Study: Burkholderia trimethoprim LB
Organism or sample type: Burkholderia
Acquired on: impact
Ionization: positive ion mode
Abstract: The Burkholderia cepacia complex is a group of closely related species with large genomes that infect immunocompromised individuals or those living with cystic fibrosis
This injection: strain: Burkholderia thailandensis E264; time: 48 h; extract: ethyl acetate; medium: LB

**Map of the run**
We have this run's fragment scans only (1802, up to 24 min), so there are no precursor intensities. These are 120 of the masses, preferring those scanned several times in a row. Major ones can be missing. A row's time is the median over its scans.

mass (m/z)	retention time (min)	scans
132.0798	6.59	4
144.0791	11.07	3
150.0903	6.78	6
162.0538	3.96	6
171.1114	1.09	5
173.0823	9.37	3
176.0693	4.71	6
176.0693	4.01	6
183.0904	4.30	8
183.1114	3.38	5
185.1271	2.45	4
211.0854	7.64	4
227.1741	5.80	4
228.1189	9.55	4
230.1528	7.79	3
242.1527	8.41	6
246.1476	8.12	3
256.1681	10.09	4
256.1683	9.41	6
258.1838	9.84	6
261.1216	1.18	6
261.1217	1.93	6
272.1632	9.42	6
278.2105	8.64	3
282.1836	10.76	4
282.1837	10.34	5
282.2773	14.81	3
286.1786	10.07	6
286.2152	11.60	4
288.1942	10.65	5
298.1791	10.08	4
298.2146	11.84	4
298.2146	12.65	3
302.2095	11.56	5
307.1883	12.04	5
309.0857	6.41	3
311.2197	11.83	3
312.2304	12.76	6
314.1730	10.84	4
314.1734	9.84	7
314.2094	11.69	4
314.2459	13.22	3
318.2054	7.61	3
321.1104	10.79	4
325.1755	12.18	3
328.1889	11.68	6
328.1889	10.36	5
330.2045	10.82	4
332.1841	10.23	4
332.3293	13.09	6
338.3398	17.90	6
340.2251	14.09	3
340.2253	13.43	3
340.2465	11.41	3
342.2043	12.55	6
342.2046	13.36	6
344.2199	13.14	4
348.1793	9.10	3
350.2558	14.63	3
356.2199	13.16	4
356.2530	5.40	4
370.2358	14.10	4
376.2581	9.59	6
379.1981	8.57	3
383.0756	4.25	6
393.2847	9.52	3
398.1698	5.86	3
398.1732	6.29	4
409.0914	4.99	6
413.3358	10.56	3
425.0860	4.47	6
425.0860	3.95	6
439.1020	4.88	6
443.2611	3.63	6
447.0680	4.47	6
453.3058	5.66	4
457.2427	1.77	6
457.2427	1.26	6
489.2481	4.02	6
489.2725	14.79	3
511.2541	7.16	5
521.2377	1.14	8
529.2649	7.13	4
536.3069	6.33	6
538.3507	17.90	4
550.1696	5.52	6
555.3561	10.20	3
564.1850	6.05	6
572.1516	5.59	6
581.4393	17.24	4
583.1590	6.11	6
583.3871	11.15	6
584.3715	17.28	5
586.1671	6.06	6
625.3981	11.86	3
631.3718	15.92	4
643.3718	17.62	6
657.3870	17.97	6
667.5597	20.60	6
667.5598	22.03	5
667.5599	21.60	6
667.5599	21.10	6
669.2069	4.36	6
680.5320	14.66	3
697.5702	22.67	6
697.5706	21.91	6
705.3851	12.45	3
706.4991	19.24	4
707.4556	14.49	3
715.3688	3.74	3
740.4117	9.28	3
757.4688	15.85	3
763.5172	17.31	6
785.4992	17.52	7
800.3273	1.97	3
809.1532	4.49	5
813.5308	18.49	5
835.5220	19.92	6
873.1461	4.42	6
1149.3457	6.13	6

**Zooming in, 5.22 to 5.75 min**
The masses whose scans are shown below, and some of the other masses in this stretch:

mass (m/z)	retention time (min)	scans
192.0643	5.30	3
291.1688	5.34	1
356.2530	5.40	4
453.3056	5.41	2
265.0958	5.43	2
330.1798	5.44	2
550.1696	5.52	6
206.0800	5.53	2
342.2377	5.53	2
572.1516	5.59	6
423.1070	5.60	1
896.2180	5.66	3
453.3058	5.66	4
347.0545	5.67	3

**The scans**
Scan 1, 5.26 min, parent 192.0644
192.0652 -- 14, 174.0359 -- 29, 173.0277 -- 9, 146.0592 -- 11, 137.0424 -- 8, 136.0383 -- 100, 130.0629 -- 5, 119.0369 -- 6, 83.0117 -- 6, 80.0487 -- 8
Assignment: Likely formula C10H9NO3 ([M+H]+, ion C10H10NO3+). (p = 0.84).
Assigned peaks: 80.0487 = C5H6N+ | 83.0117 = C4H3O2+ | 136.0383 = C7H6NO2+ (C3H4O lost) | 146.0592 = C9H8NO+ (CH2O2 lost) | 192.0652 = precursor

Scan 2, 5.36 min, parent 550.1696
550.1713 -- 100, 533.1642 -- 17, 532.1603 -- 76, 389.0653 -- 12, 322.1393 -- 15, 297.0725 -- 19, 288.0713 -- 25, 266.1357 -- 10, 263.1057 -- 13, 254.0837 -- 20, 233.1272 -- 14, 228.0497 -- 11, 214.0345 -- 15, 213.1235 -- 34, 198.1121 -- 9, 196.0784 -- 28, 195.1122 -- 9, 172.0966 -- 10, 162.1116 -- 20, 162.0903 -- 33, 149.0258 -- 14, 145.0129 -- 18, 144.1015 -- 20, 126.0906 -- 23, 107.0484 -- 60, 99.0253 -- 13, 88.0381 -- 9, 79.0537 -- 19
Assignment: Losses from the precursor: H2O to 532.1603. By mass alone: 172.0966 C8H14NO3+, 162.1116 C7H16NO3+, 145.0129 C5H5O5+, 144.1015 C7H14NO2+, 126.0906 C7H12NO+, 107.0484 C7H7O+, 79.0537 C6H7+.

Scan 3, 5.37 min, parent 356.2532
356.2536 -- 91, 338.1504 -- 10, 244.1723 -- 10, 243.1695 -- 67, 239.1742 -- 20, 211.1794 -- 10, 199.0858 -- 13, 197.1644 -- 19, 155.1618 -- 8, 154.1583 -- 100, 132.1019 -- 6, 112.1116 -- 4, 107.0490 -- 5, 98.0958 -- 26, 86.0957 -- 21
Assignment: Likely formula C18H33N3O4 ([M+H]+, ion C18H34N3O4+). (p = 0.78). Class: Carboxylic acids and derivatives.
Assigned peaks: 86.0957 = C5H12N+ | 98.0958 = C6H12N+ | 107.0490 = C7H7O+ | 112.1116 = C7H14N+ | 132.1019 = C6H14NO2+ | 154.1583 = C10H20N+ | 197.1644 = C11H21N2O+ | 211.1794 = C12H23N2O+ | 239.1742 = C13H23N2O2+ | 243.1695 = C12H23N2O3+ | 356.2536 = precursor

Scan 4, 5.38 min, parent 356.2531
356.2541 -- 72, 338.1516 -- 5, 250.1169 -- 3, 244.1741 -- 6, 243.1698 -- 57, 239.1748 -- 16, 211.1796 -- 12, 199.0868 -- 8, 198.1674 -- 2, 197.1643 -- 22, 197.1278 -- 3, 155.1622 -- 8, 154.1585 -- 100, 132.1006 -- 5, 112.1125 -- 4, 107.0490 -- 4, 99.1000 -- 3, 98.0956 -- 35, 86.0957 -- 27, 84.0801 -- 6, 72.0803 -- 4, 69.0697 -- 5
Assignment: Likely formula C18H33N3O4 ([M+H]+, ion C18H34N3O4+). (p = 0.79). Class: Carboxylic acids and derivatives.
Assigned peaks: 69.0697 = C5H9+ | 84.0801 = C5H10N+ | 86.0957 = C5H12N+ | 98.0956 = C6H12N+ | 107.0490 = C7H7O+ | 132.1006 = C6H14NO2+ | 154.1585 = C10H20N+ | 197.1643 = C11H21N2O+ | 211.1796 = C12H23N2O+ | 239.1748 = C13H23N2O2+ | 243.1698 = C12H23N2O3+ | 356.2541 = precursor

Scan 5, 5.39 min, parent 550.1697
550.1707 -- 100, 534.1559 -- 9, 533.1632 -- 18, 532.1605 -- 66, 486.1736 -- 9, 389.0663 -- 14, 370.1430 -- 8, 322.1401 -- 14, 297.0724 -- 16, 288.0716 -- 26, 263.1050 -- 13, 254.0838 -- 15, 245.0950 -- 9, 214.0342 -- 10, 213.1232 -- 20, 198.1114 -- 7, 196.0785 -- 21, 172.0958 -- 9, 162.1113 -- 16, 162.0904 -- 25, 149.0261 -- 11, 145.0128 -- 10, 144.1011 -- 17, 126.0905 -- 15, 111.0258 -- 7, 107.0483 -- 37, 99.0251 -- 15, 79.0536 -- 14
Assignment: Likely formula C22H35N3O7S3 ([M+H]+, ion C22H36N3O7S3+). (p = 0.96).
Assigned peaks: 79.0536 = C6H7+ | 99.0251 = C5H7S+ | 107.0483 = C7H7O+ | 111.0258 = C6H7S+ | 126.0905 = C7H12NO+ | 144.1011 = C7H14NO2+ | 149.0261 = C5H9O3S+ | 162.0904 = C10H12NO+ | 162.1113 = C7H16NO3+ | 172.0958 = C8H14NO3+ | 196.0785 = C10H14NOS+ | 198.1114 = C10H16NO3+ | 254.0838 = C12H16NO3S+ | 288.0716 = C12H18NO3S2+ | 389.0663 = C20H21O2S3+ | 550.1707 = precursor

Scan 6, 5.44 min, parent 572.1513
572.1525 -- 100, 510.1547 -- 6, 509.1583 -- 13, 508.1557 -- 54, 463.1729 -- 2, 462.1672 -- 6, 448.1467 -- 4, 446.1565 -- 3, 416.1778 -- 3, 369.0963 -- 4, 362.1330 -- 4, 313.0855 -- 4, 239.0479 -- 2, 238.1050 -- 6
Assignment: Elutes with scan 5, and the two masses fit one molecule, C22H35N3O7S3, as [M+H]+ there and [M+Na]+ here. The ion is then C22H35N3NaO7S3+.

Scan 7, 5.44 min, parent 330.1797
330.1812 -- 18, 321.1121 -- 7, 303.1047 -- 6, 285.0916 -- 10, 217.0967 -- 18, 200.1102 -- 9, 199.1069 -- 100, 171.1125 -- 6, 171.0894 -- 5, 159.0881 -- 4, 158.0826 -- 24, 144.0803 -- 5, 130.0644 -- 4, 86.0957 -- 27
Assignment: Best ion formula, uncertain: C18H24N3O3+. (p = 0.55).
Assigned peaks: 86.0957 = C5H12N+ | 144.0803 = C10H10N+ | 158.0826 = C10H10N2+• | 171.1125 = C8H15N2O2+ | 199.1069 = C9H15N2O3+ | 217.0967 = C12H13N2O2+ | 330.1812 = precursor

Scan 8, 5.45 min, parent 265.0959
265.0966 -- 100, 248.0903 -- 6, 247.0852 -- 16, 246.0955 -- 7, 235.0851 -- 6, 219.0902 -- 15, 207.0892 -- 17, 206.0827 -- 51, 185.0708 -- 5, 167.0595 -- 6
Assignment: Likely Perlolyrine, OCc1ccc(-c2nccc3c2[nH]c2ccccc23)o1 (C16H12N2O2, [M+H]+). (p = 0.74).
Structure candidates for C16H12N2O2 [M+H]+, most likely first: 0.74 Perlolyrine, OCc1ccc(-c2nccc3c2[nH]c2ccccc23)o1 | 0.26 none of these
Assigned peaks: 167.0595 = C11H7N2+ (piece *c1nccc2c1[nH]c1ccccc12) | 185.0708 = C11H9N2O+ (C5H4O lost) | 206.0827 = C14H10N2+• | 219.0902 = C15H11N2+ (CH2O2 lost) | 235.0851 = C15H11N2O+ (CH2O lost) | 247.0852 = C16H11N2O+ (H2O lost) | 265.0966 = precursor

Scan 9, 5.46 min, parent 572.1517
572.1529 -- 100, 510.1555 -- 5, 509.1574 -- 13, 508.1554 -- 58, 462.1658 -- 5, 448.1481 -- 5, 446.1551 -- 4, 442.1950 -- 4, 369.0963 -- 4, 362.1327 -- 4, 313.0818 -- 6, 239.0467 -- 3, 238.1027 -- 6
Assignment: Elutes with scan 5, and the two masses fit one molecule, C22H35N3O7S3, as [M+H]+ there and [M+Na]+ here. The ion is then C22H35N3NaO7S3+.

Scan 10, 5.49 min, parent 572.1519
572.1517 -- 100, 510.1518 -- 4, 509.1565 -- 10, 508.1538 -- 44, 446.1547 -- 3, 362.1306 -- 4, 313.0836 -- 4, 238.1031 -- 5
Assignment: Appears at about the same time as scan 5, and together they fit one molecule, C22H35N3O7S3, as [M+H]+ there and [M+Na]+ here. That would make the ion C22H35N3NaO7S3+.

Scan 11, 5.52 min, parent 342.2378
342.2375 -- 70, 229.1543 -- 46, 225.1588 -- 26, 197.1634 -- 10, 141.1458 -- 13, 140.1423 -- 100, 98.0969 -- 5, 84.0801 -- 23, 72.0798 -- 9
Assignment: Likely formula C17H31N3O4 ([M+H]+, ion C17H32N3O4+). (p = 0.82). Class: Carboxylic acids and derivatives.
Assigned peaks: 72.0798 = C4H10N+ | 84.0801 = C5H10N+ | 140.1423 = C9H18N+ | 197.1634 = C11H21N2O+ | 225.1588 = C12H21N2O2+ | 229.1543 = C11H21N2O3+ | 342.2375 = precursor

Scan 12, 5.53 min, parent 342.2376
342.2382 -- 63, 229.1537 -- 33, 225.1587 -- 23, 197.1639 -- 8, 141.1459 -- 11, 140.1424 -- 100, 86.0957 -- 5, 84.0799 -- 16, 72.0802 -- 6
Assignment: Likely formula C17H31N3O4 ([M+H]+, ion C17H32N3O4+). (p = 0.83). Class: Carboxylic acids and derivatives.
Assigned peaks: 72.0802 = C4H10N+ | 84.0799 = C5H10N+ | 86.0957 = C5H12N+ | 140.1424 = C9H18N+ | 197.1639 = C11H21N2O+ | 225.1587 = C12H21N2O2+ | 229.1537 = C11H21N2O3+ | 342.2382 = precursor

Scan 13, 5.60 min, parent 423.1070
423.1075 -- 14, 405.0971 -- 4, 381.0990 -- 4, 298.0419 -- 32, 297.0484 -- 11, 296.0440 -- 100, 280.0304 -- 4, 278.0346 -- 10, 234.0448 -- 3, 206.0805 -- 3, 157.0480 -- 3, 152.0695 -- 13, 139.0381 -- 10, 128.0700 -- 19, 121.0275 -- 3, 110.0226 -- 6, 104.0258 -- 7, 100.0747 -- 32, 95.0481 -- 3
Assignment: By mass alone: 152.0695 C8H10NO2+, 139.0381 C7H7O3+, 128.0700 C6H10NO2+, 110.0226 C5H4NO2+. Tentative formulas, best first: C19H20N4NaO4S+ 0.13.

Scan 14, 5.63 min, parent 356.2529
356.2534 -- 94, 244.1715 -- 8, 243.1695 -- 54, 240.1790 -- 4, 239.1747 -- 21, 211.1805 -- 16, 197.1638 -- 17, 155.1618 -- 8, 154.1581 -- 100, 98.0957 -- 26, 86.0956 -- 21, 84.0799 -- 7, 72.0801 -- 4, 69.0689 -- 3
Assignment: Likely formula C18H33N3O4 ([M+H]+, ion C18H34N3O4+). (p = 0.80). Class: Carboxylic acids and derivatives.
Assigned peaks: 84.0799 = C5H10N+ | 86.0956 = C5H12N+ | 98.0957 = C6H12N+ | 154.1581 = C10H20N+ | 197.1638 = C11H21N2O+ | 239.1747 = C13H23N2O2+ | 243.1695 = C12H23N2O3+ | 356.2534 = precursor

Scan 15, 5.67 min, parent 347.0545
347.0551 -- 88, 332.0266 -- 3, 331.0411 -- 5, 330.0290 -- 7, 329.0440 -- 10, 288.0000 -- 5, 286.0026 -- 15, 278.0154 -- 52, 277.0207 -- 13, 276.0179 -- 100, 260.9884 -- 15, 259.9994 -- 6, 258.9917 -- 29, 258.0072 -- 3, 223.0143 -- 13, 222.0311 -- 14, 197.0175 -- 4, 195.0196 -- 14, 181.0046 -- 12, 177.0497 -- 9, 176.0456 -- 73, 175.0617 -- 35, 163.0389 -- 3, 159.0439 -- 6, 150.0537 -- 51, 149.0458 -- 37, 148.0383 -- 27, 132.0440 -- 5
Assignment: Likely formula C14H16Cl2N2O4 ([M+H]+, ion C14H17Cl2N2O4+). (p = 0.78).
Structure candidates for C14H16Cl2N2O4 [M+H]+, most likely first: 0.12 CC(N)C(=O)NC1c2cccc(O)c2C(=O)OC1(C)C(Cl)Cl | 0.88 none of these
Assigned peaks: 132.0440 = C8H6NO+ | 148.0383 = C8H6NO2+ | 149.0458 = C8H7NO2+• | 150.0537 = C8H8NO2+ | 159.0439 = C10H7O2+ | 175.0617 = C7H12ClN2O+ | 176.0456 = C7H11ClNO2+ | 181.0046 = C9H6ClO2+ | 195.0196 = C10H8ClO2+ | 222.0311 = C11H9ClNO2+ | 223.0143 = C11H8ClO3+ | 258.9917 = C11H9Cl2O3+ (C3H8N2O lost) | 276.0179 = C11H12Cl2NO3+ (C3H5NO lost) | 286.0026 = C12H10Cl2NO3+ (C2H7NO lost) | 329.0440 = C14H15Cl2N2O3+ (H2O lost) | 330.0290 = C14H14Cl2NO4+ (NH3 lost) | 347.0551 = precursor

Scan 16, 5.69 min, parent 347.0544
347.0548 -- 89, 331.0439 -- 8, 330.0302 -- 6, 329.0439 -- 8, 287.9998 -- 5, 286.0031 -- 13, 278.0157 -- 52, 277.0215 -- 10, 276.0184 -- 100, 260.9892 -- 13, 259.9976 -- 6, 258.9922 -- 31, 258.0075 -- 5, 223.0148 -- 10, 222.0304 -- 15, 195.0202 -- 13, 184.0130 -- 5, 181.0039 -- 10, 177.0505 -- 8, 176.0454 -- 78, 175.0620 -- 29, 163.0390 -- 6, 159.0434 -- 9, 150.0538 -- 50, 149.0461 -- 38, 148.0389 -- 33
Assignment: Likely formula C14H16Cl2N2O4 ([M+H]+, ion C14H17Cl2N2O4+). (p = 0.78).
Structure candidates for C14H16Cl2N2O4 [M+H]+, most likely first: 0.12 CC(N)C(=O)NC1c2cccc(O)c2C(=O)OC1(C)C(Cl)Cl | 0.88 none of these
Assigned peaks: 148.0389 = C8H6NO2+ | 149.0461 = C5H10ClN2O+ | 150.0538 = C8H8NO2+ | 159.0434 = C10H7O2+ | 163.0390 = C9H7O3+ | 175.0620 = C7H12ClN2O+ | 176.0454 = C7H11ClNO2+ | 181.0039 = C9H6ClO2+ | 195.0202 = C10H8ClO2+ | 222.0304 = C11H9ClNO2+ | 223.0148 = C11H8ClO3+ | 258.0075 = C11H10Cl2NO2+ (C3H7NO2 lost) | 276.0184 = C11H12Cl2NO3+ (C3H5NO lost) | 329.0439 = C14H15Cl2N2O3+ (H2O lost) | 347.0548 = precursor

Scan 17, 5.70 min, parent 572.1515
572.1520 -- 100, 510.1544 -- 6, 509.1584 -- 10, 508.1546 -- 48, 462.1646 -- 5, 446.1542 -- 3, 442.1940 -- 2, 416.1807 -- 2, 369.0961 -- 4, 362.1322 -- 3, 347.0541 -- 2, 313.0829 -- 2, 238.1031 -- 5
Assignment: This mass peaks at the same time as that of scan 5, and together they fit one molecule, C22H35N3O7S3, as [M+H]+ there and [M+Na]+ here. So this ion is probably C22H35N3NaO7S3+.

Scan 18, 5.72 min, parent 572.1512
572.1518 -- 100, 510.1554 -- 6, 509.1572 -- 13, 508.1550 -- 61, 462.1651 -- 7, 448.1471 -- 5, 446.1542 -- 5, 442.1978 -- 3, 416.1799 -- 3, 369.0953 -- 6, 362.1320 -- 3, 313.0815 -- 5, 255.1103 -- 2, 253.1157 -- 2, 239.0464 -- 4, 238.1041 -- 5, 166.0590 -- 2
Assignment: This mass peaks at the same time as that of scan 5, and the two masses fit one molecule, C22H35N3O7S3, as [M+H]+ there and [M+Na]+ here. So this ion is probably C22H35N3NaO7S3+.

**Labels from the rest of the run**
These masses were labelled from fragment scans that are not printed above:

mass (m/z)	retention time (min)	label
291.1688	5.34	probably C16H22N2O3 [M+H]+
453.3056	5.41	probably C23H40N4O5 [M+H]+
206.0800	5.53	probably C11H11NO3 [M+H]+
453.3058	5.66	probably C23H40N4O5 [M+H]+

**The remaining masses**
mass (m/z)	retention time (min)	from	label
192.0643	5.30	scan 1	probably C10H9NO3 [M+H]+
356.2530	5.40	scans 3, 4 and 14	probably C18H33N3O4 [M+H]+
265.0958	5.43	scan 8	likely Perlolyrine, C16H12N2O2 [M+H]+
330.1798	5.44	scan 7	tentatively C18H24N3O3+
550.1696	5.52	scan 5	probably C22H35N3O7S3 [M+H]+
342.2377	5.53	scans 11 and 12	probably C17H31N3O4 [M+H]+
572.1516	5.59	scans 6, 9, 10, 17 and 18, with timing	probably [M+Na]+ of the molecule that gives 550.1696 (C22H35N3O7S3)
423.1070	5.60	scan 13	unknown
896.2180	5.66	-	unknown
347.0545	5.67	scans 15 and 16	probably C14H16Cl2N2O4 [M+H]+

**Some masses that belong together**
- At 5.52 min, 2 masses probably come from one molecule, C22H35N3O7S3: 550.1696 [M+H]+ and 572.1516 [M+Na]+.